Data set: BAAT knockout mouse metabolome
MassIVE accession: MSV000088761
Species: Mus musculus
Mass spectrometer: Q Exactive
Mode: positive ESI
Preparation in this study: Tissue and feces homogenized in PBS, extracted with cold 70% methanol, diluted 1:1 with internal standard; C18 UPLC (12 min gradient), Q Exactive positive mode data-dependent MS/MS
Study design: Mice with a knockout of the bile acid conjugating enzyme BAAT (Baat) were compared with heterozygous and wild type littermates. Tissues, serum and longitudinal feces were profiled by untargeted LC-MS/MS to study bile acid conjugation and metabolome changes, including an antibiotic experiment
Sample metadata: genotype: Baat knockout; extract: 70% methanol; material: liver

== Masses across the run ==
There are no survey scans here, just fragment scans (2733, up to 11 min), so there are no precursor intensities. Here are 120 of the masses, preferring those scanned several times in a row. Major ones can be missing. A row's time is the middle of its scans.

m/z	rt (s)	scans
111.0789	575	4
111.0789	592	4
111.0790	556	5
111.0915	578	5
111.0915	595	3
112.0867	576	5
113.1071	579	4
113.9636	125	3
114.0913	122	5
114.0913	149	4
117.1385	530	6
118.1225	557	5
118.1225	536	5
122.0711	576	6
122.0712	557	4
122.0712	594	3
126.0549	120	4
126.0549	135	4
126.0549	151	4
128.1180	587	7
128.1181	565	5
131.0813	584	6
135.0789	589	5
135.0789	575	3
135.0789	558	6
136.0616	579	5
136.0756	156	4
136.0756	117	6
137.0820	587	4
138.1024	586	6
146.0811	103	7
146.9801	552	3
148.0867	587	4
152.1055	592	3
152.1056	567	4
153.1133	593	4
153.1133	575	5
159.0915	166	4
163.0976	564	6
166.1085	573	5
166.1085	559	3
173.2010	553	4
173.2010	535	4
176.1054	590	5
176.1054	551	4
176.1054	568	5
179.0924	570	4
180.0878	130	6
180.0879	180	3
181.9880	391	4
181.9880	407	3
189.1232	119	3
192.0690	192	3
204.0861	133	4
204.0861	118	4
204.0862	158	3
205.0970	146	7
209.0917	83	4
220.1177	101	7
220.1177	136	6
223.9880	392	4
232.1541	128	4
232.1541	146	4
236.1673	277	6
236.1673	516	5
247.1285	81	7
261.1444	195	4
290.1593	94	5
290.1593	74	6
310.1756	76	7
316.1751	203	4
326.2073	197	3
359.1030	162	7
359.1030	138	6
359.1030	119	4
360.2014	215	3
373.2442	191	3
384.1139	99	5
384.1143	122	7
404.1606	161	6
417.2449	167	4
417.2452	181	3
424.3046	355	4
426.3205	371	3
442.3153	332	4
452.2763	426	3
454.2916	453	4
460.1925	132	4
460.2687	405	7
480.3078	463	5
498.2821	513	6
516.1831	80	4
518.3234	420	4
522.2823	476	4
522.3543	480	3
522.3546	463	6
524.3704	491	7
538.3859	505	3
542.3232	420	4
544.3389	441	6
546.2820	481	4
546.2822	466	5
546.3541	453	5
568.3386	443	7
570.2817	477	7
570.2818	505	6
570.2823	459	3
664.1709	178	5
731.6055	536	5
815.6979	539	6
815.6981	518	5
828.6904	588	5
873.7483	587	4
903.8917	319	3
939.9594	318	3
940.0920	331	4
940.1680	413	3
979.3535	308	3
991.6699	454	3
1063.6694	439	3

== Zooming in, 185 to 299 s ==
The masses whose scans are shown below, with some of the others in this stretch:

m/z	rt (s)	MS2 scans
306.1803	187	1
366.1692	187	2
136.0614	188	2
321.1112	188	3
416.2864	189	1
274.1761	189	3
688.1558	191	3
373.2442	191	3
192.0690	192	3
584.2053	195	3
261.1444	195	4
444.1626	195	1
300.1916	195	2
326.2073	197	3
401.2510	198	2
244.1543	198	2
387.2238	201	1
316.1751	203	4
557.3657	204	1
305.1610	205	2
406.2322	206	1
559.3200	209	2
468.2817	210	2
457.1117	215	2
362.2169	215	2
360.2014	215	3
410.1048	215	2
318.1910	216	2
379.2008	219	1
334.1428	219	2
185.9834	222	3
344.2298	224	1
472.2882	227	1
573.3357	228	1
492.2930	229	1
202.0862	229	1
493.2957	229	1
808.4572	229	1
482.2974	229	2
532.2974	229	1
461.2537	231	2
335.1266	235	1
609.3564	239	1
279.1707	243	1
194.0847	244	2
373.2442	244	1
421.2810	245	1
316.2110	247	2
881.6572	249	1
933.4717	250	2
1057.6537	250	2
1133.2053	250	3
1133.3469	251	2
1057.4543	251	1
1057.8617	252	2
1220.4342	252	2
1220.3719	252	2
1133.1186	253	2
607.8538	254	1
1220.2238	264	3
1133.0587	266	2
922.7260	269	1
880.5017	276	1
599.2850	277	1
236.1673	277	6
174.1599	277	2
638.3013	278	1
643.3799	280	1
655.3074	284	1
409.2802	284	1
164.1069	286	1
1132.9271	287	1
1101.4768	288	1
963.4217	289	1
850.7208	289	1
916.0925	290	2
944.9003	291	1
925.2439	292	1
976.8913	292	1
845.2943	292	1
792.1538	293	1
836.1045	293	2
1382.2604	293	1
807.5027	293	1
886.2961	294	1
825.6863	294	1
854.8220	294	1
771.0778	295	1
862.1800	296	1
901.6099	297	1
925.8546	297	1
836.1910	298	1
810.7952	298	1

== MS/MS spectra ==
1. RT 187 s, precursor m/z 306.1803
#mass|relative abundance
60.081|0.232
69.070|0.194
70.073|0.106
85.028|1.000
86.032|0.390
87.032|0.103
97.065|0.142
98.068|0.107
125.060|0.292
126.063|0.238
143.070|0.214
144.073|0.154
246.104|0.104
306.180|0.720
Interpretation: Ion C16H24N3O3+, likely [M+H]+ of C16H23N3O3; structure open. Confidence 0.79.

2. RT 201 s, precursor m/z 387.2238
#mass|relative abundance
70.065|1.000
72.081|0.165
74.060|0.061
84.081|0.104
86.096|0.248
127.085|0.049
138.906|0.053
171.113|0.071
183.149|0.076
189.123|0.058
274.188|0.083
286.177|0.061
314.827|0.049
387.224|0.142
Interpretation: Ion C17H31N4O6+, likely [M+H]+ of C17H30N4O6; structure open. Confidence 0.96. Class: Polypeptides.

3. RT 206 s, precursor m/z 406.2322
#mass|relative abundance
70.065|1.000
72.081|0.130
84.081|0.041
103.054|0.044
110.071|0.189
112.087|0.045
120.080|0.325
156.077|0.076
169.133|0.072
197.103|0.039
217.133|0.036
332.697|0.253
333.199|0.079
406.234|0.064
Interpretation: Small ions: 169.133 C9H17N2O+, 156.077 C6H10N3O2+, 110.071 C5H8N3+, 72.081 C4H10N+, 70.065 C4H8N+. No confident formula. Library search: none.

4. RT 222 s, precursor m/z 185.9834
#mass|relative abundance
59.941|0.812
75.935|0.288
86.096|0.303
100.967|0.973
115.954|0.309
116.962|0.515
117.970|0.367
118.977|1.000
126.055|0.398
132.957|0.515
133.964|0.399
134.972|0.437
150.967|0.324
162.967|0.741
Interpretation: Likely inorganic or metal-containing ion. Confidence 0.80.

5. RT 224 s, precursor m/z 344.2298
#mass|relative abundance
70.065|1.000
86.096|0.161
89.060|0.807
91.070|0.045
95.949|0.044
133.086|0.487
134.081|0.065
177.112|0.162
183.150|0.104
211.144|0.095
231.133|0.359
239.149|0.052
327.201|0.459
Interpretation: Small ions: 134.081 C5H12NO3+, 133.086 C6H13O3+, 89.060 C4H9O2+, 86.096 C5H12N+, 70.065 C4H8N+. No confident formula. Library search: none.

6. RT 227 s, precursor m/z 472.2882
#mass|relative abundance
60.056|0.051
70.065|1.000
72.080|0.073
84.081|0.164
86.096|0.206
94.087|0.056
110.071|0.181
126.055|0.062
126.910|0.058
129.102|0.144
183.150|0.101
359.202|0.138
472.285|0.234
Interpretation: Small ions: 110.071 C5H8N3+, 86.096 C5H12N+, 84.081 C5H10N+, 72.080 C4H10N+, 70.065 C4H8N+. No confident formula. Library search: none.

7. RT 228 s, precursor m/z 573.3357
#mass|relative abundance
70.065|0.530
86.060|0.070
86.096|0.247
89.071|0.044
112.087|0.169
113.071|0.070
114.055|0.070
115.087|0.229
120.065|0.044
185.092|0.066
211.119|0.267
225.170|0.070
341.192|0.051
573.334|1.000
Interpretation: Small ions: 115.087 C5H11N2O+, 114.055 C5H8NO2+, 112.087 C5H10N3+, 86.096 C5H12N+, 70.065 C4H8N+. No confident formula. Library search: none.

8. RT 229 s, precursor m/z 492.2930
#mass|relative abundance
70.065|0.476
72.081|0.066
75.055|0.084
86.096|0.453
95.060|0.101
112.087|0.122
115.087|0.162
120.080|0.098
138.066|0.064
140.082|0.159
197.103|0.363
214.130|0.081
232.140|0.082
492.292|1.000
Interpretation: Ion C23H38N7O5+, likely [M+H]+ of C23H37N7O5; structure open. Confidence 0.80. Class: Polypeptides.

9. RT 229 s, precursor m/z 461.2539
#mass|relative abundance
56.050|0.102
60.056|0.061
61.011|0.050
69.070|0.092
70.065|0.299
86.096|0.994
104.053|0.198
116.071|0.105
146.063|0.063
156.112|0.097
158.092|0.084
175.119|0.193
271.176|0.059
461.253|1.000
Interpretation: Ion C19H37N6O5S+, likely [M+H]+ of C19H36N6O5S; structure open. Confidence 0.85.

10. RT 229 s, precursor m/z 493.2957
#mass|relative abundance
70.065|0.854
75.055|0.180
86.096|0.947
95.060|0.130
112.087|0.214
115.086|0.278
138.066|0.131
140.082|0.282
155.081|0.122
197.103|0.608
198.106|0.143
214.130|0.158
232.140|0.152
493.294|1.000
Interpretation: Small ions: 140.082 C6H10N3O+, 115.086 C5H11N2O+, 112.087 C5H10N3+, 86.096 C5H12N+, 70.065 C4H8N+. No confident formula. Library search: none.

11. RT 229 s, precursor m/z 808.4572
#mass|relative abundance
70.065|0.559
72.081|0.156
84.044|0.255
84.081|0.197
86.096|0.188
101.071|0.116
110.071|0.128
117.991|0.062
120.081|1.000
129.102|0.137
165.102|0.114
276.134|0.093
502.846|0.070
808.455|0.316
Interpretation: Small ions: 86.096 C5H12N+, 84.081 C5H10N+, 84.044 C4H6NO+, 72.081 C4H10N+, 70.065 C4H8N+. No confident formula. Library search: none.

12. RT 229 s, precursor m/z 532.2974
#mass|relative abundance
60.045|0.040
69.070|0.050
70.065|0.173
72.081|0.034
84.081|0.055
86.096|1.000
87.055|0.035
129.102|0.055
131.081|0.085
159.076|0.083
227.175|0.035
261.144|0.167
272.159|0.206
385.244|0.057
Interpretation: Ion C23H42N5O9+, likely [M+H]+ of C23H41N5O9; structure open. Confidence 0.83.

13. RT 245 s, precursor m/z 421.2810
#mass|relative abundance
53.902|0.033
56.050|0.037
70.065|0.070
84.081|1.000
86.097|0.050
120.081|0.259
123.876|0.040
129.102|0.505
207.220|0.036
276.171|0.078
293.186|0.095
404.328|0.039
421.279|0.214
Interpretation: Ion C22H37N4O4+, likely [M+H]+ of C22H36N4O4; structure open. Confidence 0.97. Class: Polypeptides.
Ranked candidates for C22H36N4O4 [M+H]+: COC(=O)C(Cc1ccccc1)NC(=O)C(CC(C)C)NC(=O)C(N)CCCCN (in silico): 0.07 | COC(=O)C(CC(C)C)NC(=O)C(Cc1ccccc1)NC(=O)C(N)CCCCN (in silico): 0.03 | none of these: 0.90

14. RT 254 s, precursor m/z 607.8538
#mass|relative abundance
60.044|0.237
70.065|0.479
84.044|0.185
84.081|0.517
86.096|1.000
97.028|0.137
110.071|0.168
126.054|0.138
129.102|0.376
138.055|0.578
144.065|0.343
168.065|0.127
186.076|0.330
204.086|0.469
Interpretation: Small ions: 144.065 C6H10NO3+, 138.055 C7H8NO2+, 86.096 C5H12N+, 84.081 C5H10N+, 70.065 C4H8N+. No confident formula. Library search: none.

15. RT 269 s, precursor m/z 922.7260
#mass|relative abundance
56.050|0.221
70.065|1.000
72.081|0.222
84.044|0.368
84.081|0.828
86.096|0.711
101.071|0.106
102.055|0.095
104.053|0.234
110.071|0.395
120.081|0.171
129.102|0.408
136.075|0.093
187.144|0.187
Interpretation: Small ions: 110.071 C5H8N3+, 86.096 C5H12N+, 84.081 C5H10N+, 84.044 C4H6NO+, 70.065 C4H8N+. No confident formula. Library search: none.

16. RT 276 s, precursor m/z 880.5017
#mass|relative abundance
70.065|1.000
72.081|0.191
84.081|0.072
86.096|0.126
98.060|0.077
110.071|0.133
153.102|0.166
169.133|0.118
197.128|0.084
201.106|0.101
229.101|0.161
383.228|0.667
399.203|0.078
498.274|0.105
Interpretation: Small ions: 169.133 C9H17N2O+, 153.102 C8H13N2O+, 86.096 C5H12N+, 72.081 C4H10N+, 70.065 C4H8N+. No confident formula. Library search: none.

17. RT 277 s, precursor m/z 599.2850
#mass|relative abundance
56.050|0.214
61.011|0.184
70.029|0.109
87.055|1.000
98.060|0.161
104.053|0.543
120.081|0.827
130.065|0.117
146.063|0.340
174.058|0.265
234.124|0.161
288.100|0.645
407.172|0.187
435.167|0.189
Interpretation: Ion C26H43N6O8S+, likely [M+NH4]+ of C26H39N5O8S; structure open. Confidence 0.94.

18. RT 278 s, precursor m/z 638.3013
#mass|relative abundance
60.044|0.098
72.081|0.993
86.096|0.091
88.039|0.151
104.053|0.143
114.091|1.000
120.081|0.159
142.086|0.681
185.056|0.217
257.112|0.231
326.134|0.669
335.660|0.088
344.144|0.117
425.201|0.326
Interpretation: Ion C29H44N5O11+, likely [M+H]+ of C29H43N5O11; structure open. Confidence 0.94. Class: Carboxylic acids and derivatives.
Ranked candidates for C29H43N5O11 [M+H]+: COC(=O)C(Cc1ccc(O)cc1)NC(=O)C(NC(=O)C(CO)NC(=O)C(CC(=O)O)NC(=O)C(NC(C)=O)C(C)C)C(C)C (in silico): 0.22 | none of these: 0.78

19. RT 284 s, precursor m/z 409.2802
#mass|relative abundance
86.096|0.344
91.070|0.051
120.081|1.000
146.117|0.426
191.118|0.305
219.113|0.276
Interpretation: Ion formula C21H37N4O4+; adduct and structure open. This ion alone may not settle the call. Confidence 0.91.

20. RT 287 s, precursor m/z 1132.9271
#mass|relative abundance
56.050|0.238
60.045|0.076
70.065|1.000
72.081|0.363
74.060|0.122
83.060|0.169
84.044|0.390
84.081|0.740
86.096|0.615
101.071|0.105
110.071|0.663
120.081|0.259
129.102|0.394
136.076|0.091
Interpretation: Small ions: 110.071 C5H8N3+, 86.096 C5H12N+, 84.081 C5H10N+, 84.044 C4H6NO+, 70.065 C4H8N+. No confident formula. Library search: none.

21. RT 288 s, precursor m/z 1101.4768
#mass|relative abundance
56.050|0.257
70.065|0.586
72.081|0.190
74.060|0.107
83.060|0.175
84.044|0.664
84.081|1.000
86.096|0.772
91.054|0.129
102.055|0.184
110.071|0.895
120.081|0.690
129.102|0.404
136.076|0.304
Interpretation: Small ions: 110.071 C5H8N3+, 86.096 C5H12N+, 84.081 C5H10N+, 84.044 C4H6NO+, 70.065 C4H8N+. No confident formula. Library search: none.

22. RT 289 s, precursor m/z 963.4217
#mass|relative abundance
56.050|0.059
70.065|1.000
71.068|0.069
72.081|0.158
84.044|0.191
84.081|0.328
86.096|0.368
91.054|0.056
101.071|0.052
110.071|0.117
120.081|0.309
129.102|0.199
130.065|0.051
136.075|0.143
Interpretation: Small ions: 86.096 C5H12N+, 84.081 C5H10N+, 84.044 C4H6NO+, 72.081 C4H10N+, 70.065 C4H8N+. No confident formula. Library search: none.

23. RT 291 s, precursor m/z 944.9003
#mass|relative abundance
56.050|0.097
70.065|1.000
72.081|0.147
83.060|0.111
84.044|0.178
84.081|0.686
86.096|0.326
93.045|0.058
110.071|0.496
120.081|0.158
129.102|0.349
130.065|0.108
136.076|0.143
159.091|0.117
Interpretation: Small ions: 110.071 C5H8N3+, 86.096 C5H12N+, 84.081 C5H10N+, 84.044 C4H6NO+, 70.065 C4H8N+. No confident formula. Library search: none.

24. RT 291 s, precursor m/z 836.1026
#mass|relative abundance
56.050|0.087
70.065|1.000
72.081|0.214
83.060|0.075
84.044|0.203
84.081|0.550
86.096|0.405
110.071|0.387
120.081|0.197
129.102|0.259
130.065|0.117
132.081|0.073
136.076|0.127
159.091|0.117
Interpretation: Small ions: 110.071 C5H8N3+, 86.096 C5H12N+, 84.081 C5H10N+, 72.081 C4H10N+, 70.065 C4H8N+. No confident formula. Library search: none.

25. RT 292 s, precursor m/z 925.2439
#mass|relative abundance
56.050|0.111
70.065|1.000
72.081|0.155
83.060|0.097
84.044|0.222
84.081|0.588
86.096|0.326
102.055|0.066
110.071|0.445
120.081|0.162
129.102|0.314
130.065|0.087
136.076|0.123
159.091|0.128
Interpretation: Small ions: 110.071 C5H8N3+, 86.096 C5H12N+, 84.081 C5H10N+, 84.044 C4H6NO+, 70.065 C4H8N+. No confident formula. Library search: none.

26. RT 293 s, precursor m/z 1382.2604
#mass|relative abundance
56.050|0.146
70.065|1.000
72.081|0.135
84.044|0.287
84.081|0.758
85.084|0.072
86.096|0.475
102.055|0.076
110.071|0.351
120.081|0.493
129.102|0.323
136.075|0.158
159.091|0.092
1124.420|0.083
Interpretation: Small ions: 110.071 C5H8N3+, 86.096 C5H12N+, 84.081 C5H10N+, 84.044 C4H6NO+, 70.065 C4H8N+. No confident formula. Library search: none.

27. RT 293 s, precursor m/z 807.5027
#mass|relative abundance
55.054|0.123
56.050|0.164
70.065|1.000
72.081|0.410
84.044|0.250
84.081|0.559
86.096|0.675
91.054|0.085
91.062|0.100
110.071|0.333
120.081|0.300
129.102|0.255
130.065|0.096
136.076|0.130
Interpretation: Small ions: 110.071 C5H8N3+, 86.096 C5H12N+, 84.081 C5H10N+, 72.081 C4H10N+, 70.065 C4H8N+. No confident formula. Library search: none.

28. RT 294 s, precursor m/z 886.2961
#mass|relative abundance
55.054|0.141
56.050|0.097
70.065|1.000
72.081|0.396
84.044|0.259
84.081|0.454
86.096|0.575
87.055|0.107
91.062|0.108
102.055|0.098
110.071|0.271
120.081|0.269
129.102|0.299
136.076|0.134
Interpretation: Small ions: 110.071 C5H8N3+, 86.096 C5H12N+, 84.081 C5H10N+, 72.081 C4H10N+, 70.065 C4H8N+. No confident formula. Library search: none.

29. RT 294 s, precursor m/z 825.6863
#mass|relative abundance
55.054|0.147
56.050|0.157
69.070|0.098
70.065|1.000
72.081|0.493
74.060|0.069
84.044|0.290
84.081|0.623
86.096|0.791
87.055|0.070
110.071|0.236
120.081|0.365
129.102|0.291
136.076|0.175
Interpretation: Small ions: 86.096 C5H12N+, 84.081 C5H10N+, 84.044 C4H6NO+, 72.081 C4H10N+, 70.065 C4H8N+. No confident formula. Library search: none.

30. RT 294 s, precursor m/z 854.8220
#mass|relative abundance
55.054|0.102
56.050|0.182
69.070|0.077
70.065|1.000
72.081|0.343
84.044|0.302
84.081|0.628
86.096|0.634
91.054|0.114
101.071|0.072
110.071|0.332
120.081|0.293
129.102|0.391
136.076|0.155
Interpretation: Small ions: 110.071 C5H8N3+, 86.096 C5H12N+, 84.081 C5H10N+, 72.081 C4H10N+, 70.065 C4H8N+. No confident formula. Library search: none.

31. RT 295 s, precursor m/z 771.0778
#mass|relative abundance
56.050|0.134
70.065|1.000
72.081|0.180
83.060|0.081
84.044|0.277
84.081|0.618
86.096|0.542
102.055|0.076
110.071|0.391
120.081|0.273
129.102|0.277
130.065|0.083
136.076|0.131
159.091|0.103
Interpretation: Small ions: 110.071 C5H8N3+, 86.096 C5H12N+, 84.081 C5H10N+, 84.044 C4H6NO+, 70.065 C4H8N+. No confident formula. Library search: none.

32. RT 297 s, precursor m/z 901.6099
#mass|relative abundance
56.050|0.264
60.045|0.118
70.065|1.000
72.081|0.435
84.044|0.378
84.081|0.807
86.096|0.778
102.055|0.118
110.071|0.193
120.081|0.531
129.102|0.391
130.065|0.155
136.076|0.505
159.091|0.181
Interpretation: Small ions: 136.076 C8H10NO+, 86.096 C5H12N+, 84.081 C5H10N+, 72.081 C4H10N+, 70.065 C4H8N+. No confident formula. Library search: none.

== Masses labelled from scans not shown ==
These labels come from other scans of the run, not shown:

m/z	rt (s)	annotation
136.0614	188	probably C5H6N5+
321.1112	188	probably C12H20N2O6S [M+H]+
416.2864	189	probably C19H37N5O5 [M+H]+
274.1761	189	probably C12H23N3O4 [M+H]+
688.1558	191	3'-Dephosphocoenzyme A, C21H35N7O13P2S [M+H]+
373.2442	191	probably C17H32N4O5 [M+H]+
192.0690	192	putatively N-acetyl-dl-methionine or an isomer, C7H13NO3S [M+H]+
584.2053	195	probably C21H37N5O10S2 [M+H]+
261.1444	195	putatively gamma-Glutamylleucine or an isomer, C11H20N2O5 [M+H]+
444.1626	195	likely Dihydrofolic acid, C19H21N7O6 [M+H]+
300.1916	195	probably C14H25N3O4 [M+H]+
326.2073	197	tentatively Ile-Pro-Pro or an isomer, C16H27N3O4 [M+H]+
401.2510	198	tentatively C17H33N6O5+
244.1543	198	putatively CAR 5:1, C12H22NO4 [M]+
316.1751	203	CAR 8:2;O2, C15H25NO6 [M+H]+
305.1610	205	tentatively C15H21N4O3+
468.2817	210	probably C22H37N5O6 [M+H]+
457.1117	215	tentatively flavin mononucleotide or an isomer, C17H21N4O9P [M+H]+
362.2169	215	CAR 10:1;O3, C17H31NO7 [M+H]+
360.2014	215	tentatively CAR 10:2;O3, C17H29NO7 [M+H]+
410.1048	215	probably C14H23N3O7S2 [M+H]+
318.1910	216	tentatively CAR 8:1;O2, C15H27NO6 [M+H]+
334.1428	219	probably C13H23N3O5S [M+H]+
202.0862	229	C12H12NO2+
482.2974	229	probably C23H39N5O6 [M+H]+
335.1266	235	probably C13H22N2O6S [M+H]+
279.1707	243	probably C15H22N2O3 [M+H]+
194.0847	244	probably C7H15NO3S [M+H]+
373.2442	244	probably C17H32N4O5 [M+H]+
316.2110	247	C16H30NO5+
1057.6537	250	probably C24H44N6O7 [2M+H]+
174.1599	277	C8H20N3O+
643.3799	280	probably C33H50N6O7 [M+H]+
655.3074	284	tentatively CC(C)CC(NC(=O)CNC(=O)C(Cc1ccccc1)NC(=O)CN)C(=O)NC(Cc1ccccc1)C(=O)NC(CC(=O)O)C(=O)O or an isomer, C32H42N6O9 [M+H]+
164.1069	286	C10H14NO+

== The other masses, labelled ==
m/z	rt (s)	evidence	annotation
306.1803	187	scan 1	probably C16H23N3O3 [M+H]+
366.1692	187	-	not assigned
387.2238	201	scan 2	probably C17H30N4O6 [M+H]+
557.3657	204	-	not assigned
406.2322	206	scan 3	not assigned
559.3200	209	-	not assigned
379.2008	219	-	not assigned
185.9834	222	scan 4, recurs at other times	probably an inorganic or metal-containing ion (perhaps background, or a peak's tail)
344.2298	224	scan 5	not assigned
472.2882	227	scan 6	not assigned
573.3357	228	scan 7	not assigned
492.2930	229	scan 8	probably C23H37N7O5 [M+H]+
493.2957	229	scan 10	not assigned
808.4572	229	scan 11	not assigned
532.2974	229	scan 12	probably C23H41N5O9 [M+H]+
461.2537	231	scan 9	probably C19H36N6O5S [M+H]+
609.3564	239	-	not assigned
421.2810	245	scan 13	probably C22H36N4O4 [M+H]+
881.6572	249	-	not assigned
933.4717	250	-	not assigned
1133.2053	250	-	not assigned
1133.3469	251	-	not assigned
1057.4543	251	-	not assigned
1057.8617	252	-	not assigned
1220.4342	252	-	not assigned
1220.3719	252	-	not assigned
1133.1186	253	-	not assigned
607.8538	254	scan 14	not assigned
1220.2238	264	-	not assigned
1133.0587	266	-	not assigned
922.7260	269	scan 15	not assigned
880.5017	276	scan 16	not assigned
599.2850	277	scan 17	probably C26H39N5O8S [M+NH4]+
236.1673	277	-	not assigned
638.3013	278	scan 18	probably C29H43N5O11 [M+H]+
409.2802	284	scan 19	probably C21H37N4O4+
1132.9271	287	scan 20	not assigned
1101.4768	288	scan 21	not assigned
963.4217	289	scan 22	not assigned
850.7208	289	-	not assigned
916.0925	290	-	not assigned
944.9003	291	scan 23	not assigned
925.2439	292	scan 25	not assigned
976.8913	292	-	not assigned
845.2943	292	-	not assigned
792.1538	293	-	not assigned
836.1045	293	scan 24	not assigned
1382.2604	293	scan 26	not assigned
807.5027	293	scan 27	not assigned
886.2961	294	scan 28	not assigned
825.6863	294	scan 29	not assigned
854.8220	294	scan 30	not assigned
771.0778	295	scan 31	not assigned
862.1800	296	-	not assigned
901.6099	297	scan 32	not assigned
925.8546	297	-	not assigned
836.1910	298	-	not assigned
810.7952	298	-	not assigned